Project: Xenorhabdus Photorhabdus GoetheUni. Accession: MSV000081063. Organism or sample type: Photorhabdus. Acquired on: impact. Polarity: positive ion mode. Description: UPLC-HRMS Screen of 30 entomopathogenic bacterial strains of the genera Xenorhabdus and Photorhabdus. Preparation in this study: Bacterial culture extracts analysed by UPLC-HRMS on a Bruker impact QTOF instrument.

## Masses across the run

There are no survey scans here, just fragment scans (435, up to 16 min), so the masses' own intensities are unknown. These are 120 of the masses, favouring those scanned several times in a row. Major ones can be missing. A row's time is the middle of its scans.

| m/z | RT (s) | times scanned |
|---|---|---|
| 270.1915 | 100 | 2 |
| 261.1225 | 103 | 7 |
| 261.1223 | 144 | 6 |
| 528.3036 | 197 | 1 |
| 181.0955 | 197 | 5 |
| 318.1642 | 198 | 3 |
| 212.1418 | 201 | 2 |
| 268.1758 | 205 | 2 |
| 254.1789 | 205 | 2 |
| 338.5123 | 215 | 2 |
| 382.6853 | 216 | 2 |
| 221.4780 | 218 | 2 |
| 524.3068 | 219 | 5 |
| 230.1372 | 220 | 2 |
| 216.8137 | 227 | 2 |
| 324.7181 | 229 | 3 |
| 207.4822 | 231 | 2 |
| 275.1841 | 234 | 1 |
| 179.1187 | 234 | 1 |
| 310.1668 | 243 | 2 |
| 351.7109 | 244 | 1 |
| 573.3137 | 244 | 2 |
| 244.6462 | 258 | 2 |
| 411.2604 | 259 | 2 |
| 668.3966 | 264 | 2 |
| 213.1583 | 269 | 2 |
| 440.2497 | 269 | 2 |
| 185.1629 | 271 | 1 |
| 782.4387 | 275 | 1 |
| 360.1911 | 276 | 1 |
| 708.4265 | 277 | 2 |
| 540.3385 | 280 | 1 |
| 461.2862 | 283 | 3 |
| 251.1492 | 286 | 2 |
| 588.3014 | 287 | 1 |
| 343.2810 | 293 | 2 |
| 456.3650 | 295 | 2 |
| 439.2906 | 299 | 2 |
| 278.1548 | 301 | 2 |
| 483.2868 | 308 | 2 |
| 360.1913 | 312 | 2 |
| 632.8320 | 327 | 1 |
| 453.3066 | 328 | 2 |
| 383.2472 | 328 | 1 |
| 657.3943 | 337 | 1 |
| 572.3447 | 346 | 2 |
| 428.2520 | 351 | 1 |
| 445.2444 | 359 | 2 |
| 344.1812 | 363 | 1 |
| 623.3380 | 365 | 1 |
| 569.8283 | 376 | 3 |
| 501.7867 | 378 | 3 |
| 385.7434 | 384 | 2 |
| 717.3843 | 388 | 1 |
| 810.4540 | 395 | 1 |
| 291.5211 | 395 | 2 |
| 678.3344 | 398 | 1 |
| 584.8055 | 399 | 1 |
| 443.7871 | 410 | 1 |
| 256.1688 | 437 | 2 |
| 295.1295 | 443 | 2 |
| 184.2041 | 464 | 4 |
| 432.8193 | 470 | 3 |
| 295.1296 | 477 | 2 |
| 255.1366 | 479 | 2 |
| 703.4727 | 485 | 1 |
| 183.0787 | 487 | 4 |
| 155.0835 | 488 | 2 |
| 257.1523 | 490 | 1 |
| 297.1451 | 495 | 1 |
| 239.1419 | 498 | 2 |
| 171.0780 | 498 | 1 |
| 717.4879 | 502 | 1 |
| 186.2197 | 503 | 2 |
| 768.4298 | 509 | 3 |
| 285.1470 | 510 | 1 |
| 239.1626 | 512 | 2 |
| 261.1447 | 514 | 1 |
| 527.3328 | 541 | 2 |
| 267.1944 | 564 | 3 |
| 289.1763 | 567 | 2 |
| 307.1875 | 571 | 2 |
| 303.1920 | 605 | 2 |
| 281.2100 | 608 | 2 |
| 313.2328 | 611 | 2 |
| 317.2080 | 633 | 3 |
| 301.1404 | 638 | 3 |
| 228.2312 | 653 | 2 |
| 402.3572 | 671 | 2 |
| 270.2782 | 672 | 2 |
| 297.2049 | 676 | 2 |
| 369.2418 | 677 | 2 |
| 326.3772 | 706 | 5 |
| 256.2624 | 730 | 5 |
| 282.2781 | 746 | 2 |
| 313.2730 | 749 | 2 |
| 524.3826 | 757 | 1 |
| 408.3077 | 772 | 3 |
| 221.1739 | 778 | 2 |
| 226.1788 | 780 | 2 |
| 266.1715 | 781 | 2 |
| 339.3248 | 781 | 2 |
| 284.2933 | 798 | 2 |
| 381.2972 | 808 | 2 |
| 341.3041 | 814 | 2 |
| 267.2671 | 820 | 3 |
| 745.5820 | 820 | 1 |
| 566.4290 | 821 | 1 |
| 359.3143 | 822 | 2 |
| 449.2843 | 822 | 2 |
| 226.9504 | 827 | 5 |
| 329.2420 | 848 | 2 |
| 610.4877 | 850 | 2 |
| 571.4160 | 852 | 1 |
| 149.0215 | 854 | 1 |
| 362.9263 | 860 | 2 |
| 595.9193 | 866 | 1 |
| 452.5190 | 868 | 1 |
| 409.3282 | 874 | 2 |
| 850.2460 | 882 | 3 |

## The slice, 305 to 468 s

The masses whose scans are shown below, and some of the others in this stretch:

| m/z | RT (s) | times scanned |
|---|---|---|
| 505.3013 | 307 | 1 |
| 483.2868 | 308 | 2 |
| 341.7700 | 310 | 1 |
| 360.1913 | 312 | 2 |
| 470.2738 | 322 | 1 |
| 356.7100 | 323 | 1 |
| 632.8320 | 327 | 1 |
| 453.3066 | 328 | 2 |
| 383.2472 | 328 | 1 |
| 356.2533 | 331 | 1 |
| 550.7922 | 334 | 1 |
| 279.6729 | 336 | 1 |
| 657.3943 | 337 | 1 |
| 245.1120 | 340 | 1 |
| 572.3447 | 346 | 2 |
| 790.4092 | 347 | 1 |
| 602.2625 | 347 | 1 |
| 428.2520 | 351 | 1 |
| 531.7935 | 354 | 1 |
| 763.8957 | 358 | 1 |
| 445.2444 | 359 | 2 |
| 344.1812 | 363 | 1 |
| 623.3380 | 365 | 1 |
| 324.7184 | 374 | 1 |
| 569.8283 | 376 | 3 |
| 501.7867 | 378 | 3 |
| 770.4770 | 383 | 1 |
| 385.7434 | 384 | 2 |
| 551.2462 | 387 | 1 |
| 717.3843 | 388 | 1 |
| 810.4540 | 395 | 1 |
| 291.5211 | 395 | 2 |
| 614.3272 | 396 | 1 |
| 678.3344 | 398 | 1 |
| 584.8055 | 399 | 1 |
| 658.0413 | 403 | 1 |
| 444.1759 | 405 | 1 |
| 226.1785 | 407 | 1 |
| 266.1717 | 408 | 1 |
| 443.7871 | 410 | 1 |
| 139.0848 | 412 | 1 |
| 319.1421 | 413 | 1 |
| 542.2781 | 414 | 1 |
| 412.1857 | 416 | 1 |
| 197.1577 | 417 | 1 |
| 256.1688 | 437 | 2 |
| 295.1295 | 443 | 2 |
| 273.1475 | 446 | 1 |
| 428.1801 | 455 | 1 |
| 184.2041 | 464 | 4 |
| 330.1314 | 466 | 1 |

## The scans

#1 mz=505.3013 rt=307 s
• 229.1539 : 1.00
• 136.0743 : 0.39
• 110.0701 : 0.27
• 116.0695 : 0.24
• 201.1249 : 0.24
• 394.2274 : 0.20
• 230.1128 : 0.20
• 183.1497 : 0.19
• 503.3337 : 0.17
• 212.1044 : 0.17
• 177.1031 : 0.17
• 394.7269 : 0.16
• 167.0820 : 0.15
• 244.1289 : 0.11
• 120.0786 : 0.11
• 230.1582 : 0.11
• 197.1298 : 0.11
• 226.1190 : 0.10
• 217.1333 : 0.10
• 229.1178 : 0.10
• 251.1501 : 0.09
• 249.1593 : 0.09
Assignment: Tentatively CCC(C)C(NC(=O)C1CCCN1C(=O)C(NC(=O)C(N)Cc1ccc(O)cc1)C(C)CC)C(=O)O or a related isomer (C26H40N4O6, [M+H]+). This scan alone may not settle the call. (p = 0.52).
Peak assignments: m/z 110.0701 C5H8N3+; m/z 116.0695 C5H10NO2+; m/z 120.0786 C8H10N+; m/z 136.0743 C8H10NO+; m/z 167.0820 C13H11+; m/z 197.1298 C15H17+; m/z 201.1249 C14H17O+; m/z 212.1044 C14H14NO+; m/z 217.1333 C13H17N2O+; m/z 394.2274 C20H32N3O5+ loss of C6H9NO
Structure candidates for C26H40N4O6 [M+H]+, most likely first: CCC(C)C(NC(=O)C1CCCN1C(=O)C(NC(=O)C(N)Cc1ccc(O)cc1)C(C)CC)C(=O)O: 34%; CCC(C)C(NC(=O)C1CCCN1C(=O)C(CC(C)C)NC(=O)C(N)Cc1ccc(O)cc1)C(=O)O (in silico): 3%; other: 63%

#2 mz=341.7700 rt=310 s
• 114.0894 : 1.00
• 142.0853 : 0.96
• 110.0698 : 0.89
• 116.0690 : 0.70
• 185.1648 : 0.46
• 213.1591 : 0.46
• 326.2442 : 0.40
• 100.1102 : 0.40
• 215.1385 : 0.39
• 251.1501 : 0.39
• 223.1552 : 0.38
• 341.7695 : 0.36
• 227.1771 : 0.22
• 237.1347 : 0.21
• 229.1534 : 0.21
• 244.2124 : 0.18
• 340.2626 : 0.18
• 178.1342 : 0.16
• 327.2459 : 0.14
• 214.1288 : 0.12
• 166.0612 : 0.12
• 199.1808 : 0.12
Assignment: Low-mass fragments fit 116.0690 C5H10NO2+, 100.1102 C6H14N+. No confident formula. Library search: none.

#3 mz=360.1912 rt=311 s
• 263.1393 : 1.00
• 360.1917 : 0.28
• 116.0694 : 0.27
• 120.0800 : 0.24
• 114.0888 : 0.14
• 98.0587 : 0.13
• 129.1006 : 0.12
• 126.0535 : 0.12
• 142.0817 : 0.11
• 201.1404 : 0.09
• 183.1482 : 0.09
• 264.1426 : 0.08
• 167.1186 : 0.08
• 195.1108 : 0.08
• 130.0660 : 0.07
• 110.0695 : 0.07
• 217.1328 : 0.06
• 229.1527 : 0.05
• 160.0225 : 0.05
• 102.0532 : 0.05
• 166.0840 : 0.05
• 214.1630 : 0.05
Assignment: Tentative composition C19H26N3O4+. (p = 0.58).
Peak assignments: m/z 98.0587 C5H8NO+; m/z 102.0532 C4H8NO2+; m/z 110.0695 C5H8N3+; m/z 114.0888 C6H12NO+; m/z 116.0694 C5H10NO2+; m/z 120.0800 C8H10N+; m/z 126.0535 C6H8NO2+; m/z 129.1006 C6H13N2O+; m/z 166.0840 C9H12NO2+ loss of C10H14N2O2; m/z 183.1482 C10H19N2O+ loss of C9H7NO3; m/z 195.1108 C10H15N2O2+ loss of C9H11NO2; m/z 217.1328 C13H17N2O+ loss of C6H9NO3; m/z 229.1527 C11H21N2O3+ loss of C8H5NO; m/z 360.1917 C19H26N3O4+ (precursor)
Structure candidates for C19H25N3O4 [M+H]+, most likely first: Pro-Pro-Phe, O=C(O)C(Cc1ccccc1)NC(=O)C1CCCN1C(=O)C1CCCN1: 31%; Phe-Pro-Pro, NC(Cc1ccccc1)C(=O)N1CCCC1C(=O)N1CCCC1C(=O)O: 8%; Pro-Phe-Pro, O=C(NC(Cc1ccccc1)C(=O)N1CCCC1C(=O)O)C1CCCN1: 6%; other: 55%

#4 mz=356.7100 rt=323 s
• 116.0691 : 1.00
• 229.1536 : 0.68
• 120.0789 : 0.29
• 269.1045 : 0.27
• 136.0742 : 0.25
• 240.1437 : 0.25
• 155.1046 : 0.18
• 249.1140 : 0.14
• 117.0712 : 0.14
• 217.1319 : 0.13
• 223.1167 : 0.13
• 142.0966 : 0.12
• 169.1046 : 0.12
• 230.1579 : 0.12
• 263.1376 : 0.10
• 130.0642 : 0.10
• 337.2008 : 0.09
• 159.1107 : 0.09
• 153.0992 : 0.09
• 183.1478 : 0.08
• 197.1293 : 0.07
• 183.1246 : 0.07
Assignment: Low-mass fragments fit 116.0691 C5H10NO2+. No confident formula. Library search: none.

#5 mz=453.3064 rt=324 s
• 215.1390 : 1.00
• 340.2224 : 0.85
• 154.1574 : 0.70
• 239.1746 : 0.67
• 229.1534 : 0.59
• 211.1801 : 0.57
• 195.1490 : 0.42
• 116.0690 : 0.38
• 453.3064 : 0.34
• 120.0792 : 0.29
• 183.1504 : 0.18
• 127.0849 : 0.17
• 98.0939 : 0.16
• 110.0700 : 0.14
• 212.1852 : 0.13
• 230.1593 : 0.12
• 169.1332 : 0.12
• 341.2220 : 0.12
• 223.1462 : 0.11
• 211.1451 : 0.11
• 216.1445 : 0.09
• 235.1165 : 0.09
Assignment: Ion C23H41N4O5+, likely [M+H]+ of C23H40N4O5; structure open. (p = 0.73).
Peak assignments: m/z 98.0939 C6H12N+; m/z 110.0700 C5H8N3+; m/z 116.0690 C5H10NO2+; m/z 120.0792 C8H10N+; m/z 127.0849 C6H11N2O+; m/z 154.1574 C10H20N+; m/z 169.1332 C9H17N2O+; m/z 195.1490 C11H19N2O+; m/z 211.1451 C16H19+; m/z 211.1801 C12H23N2O+; m/z 223.1462 C17H19+; m/z 229.1534 C11H21N2O3+; m/z 235.1165 C11H15N4O2+; m/z 341.2220 C21H29N2O2+; m/z 453.3064 C23H41N4O5+ (precursor)

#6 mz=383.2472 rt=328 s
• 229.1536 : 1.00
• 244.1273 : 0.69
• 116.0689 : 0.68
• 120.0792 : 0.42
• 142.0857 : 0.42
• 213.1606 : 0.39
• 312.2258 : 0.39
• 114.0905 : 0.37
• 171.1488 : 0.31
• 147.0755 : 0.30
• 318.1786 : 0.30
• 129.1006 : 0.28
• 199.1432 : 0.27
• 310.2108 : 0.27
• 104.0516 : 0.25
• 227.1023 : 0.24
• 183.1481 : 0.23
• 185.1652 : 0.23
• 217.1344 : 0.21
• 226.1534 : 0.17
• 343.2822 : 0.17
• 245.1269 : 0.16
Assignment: Low-mass fragments fit 116.0689 C5H10NO2+. No confident formula. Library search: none.

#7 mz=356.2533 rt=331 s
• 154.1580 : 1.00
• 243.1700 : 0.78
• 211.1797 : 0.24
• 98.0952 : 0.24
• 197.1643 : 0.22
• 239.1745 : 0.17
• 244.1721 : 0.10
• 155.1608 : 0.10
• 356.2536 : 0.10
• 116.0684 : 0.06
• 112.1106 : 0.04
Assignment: Ion C18H34N3O4+, likely [M+H]+ of C18H33N3O4; structure open. (p = 0.75). Likely class: Carboxylic acids and derivatives. This scan alone may not settle the call.
Peak assignments: m/z 98.0952 C6H12N+; m/z 112.1106 C7H14N+; m/z 116.0684 C5H10NO2+; m/z 154.1580 C10H20N+; m/z 197.1643 C11H21N2O+ loss of C7H13NO3; m/z 211.1797 C12H23N2O+ loss of C6H11NO3; m/z 239.1745 C13H23N2O2+ loss of C5H11NO2; m/z 356.2536 C18H34N3O4+ (precursor)

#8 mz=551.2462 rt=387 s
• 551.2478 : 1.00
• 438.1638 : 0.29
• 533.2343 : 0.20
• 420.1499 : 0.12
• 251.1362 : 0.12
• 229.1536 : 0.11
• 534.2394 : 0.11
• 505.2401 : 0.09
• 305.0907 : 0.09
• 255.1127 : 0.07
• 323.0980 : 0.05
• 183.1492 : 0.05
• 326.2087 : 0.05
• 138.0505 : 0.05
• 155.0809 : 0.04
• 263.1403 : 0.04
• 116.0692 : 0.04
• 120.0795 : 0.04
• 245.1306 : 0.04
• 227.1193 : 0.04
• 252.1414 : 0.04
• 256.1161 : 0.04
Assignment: Precursor loses H2O to 533.2343, CH2O2 to 505.2401. Low-mass fragments fit 116.0692 C5H10NO2+. Candidate ion formulas, none certain: C29H35N4O7+ 0.24. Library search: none.

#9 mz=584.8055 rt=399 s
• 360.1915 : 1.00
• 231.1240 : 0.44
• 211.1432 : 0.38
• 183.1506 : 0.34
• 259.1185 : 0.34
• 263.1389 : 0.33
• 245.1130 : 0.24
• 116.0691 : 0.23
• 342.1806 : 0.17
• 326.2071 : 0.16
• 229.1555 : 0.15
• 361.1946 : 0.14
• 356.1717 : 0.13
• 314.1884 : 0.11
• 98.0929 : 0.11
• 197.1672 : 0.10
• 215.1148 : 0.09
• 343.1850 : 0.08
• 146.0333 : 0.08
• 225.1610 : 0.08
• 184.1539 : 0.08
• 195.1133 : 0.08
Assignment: Low-mass fragments fit 116.0691 C5H10NO2+. No confident formula. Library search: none.

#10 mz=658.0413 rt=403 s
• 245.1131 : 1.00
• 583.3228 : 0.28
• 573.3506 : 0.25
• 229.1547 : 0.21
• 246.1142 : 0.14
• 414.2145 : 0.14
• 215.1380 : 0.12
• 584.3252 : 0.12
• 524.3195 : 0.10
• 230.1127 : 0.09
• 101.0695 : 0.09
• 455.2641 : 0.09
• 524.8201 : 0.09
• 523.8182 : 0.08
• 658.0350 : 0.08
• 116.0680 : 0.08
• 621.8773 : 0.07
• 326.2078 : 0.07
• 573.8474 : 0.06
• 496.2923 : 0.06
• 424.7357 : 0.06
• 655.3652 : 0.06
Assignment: Low-mass fragments fit 116.0680 C5H10NO2+, 101.0695 C4H9N2O+. No confident formula. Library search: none.

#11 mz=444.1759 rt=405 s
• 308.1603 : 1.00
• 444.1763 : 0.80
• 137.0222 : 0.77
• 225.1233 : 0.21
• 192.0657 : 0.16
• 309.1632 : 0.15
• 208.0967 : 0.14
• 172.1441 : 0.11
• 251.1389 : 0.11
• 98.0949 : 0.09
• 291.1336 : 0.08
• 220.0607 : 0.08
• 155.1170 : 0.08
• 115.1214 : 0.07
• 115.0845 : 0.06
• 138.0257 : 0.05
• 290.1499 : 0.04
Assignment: [M+H]+ of C22H25N3O7, probably Photobactin, CC1OC(c2cccc(O)c2O)=NC1C(=O)NCCCCNC(=O)c1cccc(O)c1O. (p = 0.76). Likely class: Benzene and substituted derivatives.
Peak assignments: m/z 98.0949 C6H12N+; m/z 115.0845 C5H11N2O+; m/z 115.1214 C6H15N2+; m/z 137.0222 C7H5O3+ (*C(=O)c1cccc(O)c1O); m/z 155.1170 C8H15N2O+; m/z 208.0967 C11H14NO3+ (*CCCCNC(=O)c1cccc(O)c1O); m/z 444.1763 C22H26N3O7+ (precursor)
Structure candidates for C22H25N3O7 [M+H]+, most likely first: Photobactin, CC1OC(c2cccc(O)c2O)=NC1C(=O)NCCCCNC(=O)c1cccc(O)c1O: 76%; other: 24%

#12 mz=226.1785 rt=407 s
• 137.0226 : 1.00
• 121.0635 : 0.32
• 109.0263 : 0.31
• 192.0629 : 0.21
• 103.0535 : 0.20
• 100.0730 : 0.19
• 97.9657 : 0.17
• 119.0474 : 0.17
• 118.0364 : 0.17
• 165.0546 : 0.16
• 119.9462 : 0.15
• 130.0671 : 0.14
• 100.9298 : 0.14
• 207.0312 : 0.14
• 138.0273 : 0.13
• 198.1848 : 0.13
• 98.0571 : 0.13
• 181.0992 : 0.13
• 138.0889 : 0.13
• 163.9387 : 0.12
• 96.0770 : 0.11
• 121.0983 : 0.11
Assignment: Tentative composition C13H24NO2+. This scan alone may not settle the call. Some main peaks are unassigned, so the spectrum may be mixed.

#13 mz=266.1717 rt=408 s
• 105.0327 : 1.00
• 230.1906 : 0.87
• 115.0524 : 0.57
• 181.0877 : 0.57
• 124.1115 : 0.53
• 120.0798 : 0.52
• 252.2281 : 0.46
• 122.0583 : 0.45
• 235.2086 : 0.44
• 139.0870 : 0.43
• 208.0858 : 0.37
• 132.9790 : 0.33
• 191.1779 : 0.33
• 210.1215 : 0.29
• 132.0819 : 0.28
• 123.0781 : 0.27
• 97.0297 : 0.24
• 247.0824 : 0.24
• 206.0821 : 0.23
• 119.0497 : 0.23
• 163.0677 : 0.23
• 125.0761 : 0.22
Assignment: Tentative composition C15H24NO3+. This spectrum alone may not be enough to confirm it.

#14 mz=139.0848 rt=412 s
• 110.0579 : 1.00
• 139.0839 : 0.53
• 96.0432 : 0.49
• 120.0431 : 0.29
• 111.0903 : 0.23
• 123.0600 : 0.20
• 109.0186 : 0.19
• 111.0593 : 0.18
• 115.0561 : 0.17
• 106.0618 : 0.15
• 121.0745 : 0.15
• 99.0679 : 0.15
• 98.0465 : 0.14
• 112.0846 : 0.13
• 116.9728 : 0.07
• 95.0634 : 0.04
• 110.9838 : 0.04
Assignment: Precursor loses H2O to 121.0745, CO to 111.0903. Candidate ion formulas, none certain: C7H11N2O+ 0.66. Assuming C7H11N2O+: assigned ions: 121.0745 C7H9N2+, 111.0903 C6H11N2+, 110.0579 C6H8NO+, 96.0432 C5H6NO+. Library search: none.

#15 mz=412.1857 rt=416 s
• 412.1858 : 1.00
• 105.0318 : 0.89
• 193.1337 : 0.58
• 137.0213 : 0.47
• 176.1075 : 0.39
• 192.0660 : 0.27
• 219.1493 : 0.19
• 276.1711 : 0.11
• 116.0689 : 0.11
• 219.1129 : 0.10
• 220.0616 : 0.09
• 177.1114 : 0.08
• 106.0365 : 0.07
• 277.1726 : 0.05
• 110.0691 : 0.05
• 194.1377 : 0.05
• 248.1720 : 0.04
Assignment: Ion C22H26N3O5+, likely [M+H]+ of C22H25N3O5; structure open. (p = 0.82).
Peak assignments: m/z 105.0318 C7H5O+; m/z 110.0691 C5H8N3+; m/z 116.0689 C5H10NO2+; m/z 137.0213 C7H5O3+; m/z 193.1337 C11H17N2O+; m/z 219.1493 C13H19N2O+ loss of C9H7NO4; m/z 248.1720 C14H22N3O+ loss of C8H4O4; m/z 412.1858 C22H26N3O5+ (precursor)
Structure candidates for C22H25N3O5 [M+H]+, most likely first: CC1OC(c2cccc(O)c2O)=NC1C(=O)NCCCCNC(=O)c1ccccc1 (in silico): 22%; other: 78%

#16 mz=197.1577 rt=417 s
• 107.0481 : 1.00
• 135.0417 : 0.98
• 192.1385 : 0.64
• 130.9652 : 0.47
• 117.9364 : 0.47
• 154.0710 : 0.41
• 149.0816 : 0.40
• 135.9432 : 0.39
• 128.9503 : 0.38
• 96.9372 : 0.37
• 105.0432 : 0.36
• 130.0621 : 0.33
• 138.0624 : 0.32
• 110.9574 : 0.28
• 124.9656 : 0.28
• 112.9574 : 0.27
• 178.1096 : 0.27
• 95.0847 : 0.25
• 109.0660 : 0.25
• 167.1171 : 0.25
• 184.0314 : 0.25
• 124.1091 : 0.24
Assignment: No confident formula. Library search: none.

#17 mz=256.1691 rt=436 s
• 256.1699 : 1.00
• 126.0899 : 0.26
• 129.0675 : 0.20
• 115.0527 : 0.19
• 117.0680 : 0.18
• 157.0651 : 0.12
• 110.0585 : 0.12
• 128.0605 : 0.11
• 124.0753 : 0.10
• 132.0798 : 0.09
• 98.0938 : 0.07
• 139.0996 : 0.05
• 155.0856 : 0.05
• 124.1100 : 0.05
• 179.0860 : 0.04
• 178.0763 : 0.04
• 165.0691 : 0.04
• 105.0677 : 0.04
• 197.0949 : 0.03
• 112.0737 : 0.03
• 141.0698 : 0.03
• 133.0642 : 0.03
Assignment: Ion formula C17H22NO+; adduct and structure open. (p = 1.00).
Peak assignments: m/z 98.0938 C6H12N+ loss of C11H10O; m/z 105.0677 C8H9+ loss of C9H13NO; m/z 110.0585 C6H8NO+ loss of C11H14; m/z 112.0737 C6H10NO+ loss of C11H12; m/z 115.0527 C9H7+ loss of C8H15NO; m/z 117.0680 C9H9+ loss of C8H13NO; m/z 124.0753 C7H10NO+ loss of C10H12; m/z 124.1100 C8H14N+ loss of C9H8O; m/z 126.0899 C7H12NO+ loss of C10H10; m/z 129.0675 C10H9+ loss of C7H13NO; m/z 132.0798 C9H10N+ loss of C8H12O; m/z 133.0642 C9H9O+ loss of C8H13N; m/z 141.0698 C11H9+ loss of C6H13NO; m/z 155.0856 C12H11+ loss of C5H11NO; m/z 157.0651 C11H9O+ loss of C6H13N; m/z 197.0949 C14H13O+ loss of C3H9N; m/z 256.1699 C17H22NO+ (precursor)

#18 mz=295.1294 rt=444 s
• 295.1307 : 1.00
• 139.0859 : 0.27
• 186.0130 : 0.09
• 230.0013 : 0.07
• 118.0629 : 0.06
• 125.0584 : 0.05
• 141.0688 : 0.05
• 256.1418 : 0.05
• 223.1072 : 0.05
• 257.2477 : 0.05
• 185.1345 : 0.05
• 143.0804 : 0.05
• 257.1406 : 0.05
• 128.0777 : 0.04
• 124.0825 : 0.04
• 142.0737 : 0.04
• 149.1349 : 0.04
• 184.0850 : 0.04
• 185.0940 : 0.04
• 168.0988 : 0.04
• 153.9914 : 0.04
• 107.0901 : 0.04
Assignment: Ion formula C17H20NaO3+; adduct and structure open. Another ion of the same compound would help confirm this.

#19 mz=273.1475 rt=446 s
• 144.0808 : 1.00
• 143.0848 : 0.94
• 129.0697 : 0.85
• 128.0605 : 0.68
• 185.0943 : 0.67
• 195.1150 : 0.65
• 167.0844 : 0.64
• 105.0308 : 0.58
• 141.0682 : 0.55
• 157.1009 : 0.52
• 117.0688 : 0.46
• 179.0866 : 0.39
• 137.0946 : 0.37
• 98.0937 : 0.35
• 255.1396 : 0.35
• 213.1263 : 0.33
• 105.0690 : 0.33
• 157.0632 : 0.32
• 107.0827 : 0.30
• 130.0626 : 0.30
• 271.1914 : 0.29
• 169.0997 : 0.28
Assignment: Tentative composition C17H21O3+. (p = 0.87).
Peak assignments: m/z 105.0308 C7H5O+ loss of C10H16O2; m/z 105.0690 C8H9+ loss of C9H12O3; m/z 107.0827 C8H11+ loss of C9H10O3; m/z 117.0688 C9H9+ loss of C8H12O3; m/z 129.0697 C10H9+ loss of C7H12O3; m/z 137.0946 C9H13O+ loss of C8H8O2; m/z 141.0682 C11H9+ loss of C6H12O3; m/z 143.0848 C11H11+ loss of C6H10O3; m/z 157.0632 C11H9O+ loss of C6H12O2; m/z 157.1009 C12H13+ loss of C5H8O3; m/z 167.0844 C13H11+ loss of C4H10O3; m/z 169.0997 C13H13+ loss of C4H8O3; m/z 185.0943 C13H13O+ loss of C4H8O2; m/z 195.1150 C15H15+ loss of C2H6O3; m/z 213.1263 C15H17O+ loss of C2H4O2

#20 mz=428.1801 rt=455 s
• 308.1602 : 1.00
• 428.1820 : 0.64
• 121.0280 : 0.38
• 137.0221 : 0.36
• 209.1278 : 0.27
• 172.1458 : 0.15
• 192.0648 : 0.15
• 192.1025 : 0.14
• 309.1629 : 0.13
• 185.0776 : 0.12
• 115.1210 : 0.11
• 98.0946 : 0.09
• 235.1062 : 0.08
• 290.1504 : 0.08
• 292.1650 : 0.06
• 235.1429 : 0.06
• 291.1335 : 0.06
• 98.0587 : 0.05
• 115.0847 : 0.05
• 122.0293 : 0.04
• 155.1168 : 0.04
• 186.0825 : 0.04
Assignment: Ion C22H26N3O6+, likely [M+H]+ of C22H25N3O6; structure open. (p = 0.80). Likely class: Benzene and substituted derivatives.
Peak assignments: m/z 98.0587 C5H8NO+; m/z 98.0946 C6H12N+; m/z 115.0847 C5H11N2O+; m/z 115.1210 C6H15N2+; m/z 121.0280 C7H5O2+; m/z 137.0221 C7H5O3+; m/z 155.1168 C8H15N2O+; m/z 192.0648 C10H10NO3+; m/z 209.1278 C11H17N2O2+; m/z 235.1062 C12H15N2O3+ loss of C10H11NO3; m/z 235.1429 C13H19N2O2+ loss of C9H7NO4; m/z 428.1820 C22H26N3O6+ (precursor)
Structure candidates for C22H25N3O6 [M+H]+, most likely first: CC1OC(c2cccc(O)c2O)=NC1C(=O)NCCCCNC(=O)c1ccccc1O (in silico): 20%; other: 80%

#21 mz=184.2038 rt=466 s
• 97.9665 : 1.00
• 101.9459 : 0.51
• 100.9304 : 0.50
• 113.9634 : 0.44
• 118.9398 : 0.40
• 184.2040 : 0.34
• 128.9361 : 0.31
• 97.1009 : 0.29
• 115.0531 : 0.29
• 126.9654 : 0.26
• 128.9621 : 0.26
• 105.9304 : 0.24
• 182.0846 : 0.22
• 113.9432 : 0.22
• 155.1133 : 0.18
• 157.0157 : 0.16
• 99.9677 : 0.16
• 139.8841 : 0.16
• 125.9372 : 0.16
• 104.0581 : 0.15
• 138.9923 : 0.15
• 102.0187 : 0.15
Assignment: Low-mass fragments fit 97.1009 C7H13+. No confident formula. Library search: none.

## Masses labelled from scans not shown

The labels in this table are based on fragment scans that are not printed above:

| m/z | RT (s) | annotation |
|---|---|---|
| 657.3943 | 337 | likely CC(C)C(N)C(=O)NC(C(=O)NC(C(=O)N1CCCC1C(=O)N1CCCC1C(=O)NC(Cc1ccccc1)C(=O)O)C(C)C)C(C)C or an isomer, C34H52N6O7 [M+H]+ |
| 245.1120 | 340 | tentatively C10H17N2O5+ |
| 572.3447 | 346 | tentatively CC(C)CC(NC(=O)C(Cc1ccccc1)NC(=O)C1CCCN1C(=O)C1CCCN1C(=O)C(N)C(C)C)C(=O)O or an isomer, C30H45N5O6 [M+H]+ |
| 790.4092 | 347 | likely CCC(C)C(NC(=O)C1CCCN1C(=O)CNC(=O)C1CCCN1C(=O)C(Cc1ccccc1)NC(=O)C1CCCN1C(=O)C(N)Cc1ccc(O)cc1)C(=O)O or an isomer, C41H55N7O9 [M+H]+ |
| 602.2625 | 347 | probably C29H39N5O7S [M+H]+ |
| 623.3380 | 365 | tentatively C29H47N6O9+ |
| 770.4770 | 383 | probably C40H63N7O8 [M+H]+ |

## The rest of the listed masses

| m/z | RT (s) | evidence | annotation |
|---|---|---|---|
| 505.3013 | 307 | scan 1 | tentatively CCC(C)C(NC(=O)C1CCCN1C(=O)C(NC(=O)C(N)Cc1ccc(O)cc1)C(C)CC)C(=O)O or an isomer, C26H40N4O6 [M+H]+ |
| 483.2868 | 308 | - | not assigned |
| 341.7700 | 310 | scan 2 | not assigned |
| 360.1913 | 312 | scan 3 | tentatively C19H26N3O4+ |
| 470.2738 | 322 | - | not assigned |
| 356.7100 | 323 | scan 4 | not assigned |
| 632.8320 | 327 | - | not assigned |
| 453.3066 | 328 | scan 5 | probably C23H40N4O5 [M+H]+ |
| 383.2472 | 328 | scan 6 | not assigned |
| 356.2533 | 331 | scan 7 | probably C18H33N3O4 [M+H]+ |
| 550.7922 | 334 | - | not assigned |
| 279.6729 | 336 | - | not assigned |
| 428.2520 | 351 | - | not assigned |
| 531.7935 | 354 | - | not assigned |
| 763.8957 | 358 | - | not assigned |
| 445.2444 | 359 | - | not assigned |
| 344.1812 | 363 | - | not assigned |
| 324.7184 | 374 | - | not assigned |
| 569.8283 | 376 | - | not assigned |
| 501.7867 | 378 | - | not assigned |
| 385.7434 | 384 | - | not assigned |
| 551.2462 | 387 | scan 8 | not assigned |
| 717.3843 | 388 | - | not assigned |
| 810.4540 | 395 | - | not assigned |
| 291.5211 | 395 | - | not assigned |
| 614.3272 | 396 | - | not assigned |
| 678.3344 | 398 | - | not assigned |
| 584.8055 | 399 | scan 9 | not assigned |
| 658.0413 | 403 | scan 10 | not assigned |
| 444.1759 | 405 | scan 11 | likely Photobactin, C22H25N3O7 [M+H]+ |
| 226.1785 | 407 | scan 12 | tentatively C13H24NO2+ (the spectrum may be mixed) |
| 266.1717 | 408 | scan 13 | tentatively C15H24NO3+ |
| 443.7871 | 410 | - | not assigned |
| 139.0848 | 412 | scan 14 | not assigned |
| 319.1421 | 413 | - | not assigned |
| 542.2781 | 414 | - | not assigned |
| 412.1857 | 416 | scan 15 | probably C22H25N3O5 [M+H]+ |
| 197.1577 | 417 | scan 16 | not assigned |
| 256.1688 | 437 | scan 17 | C17H22NO+ |
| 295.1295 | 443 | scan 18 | probably C17H20NaO3+ |
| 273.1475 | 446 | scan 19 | tentatively C17H21O3+ |
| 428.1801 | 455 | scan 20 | probably C22H25N3O6 [M+H]+ |
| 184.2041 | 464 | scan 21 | not assigned |
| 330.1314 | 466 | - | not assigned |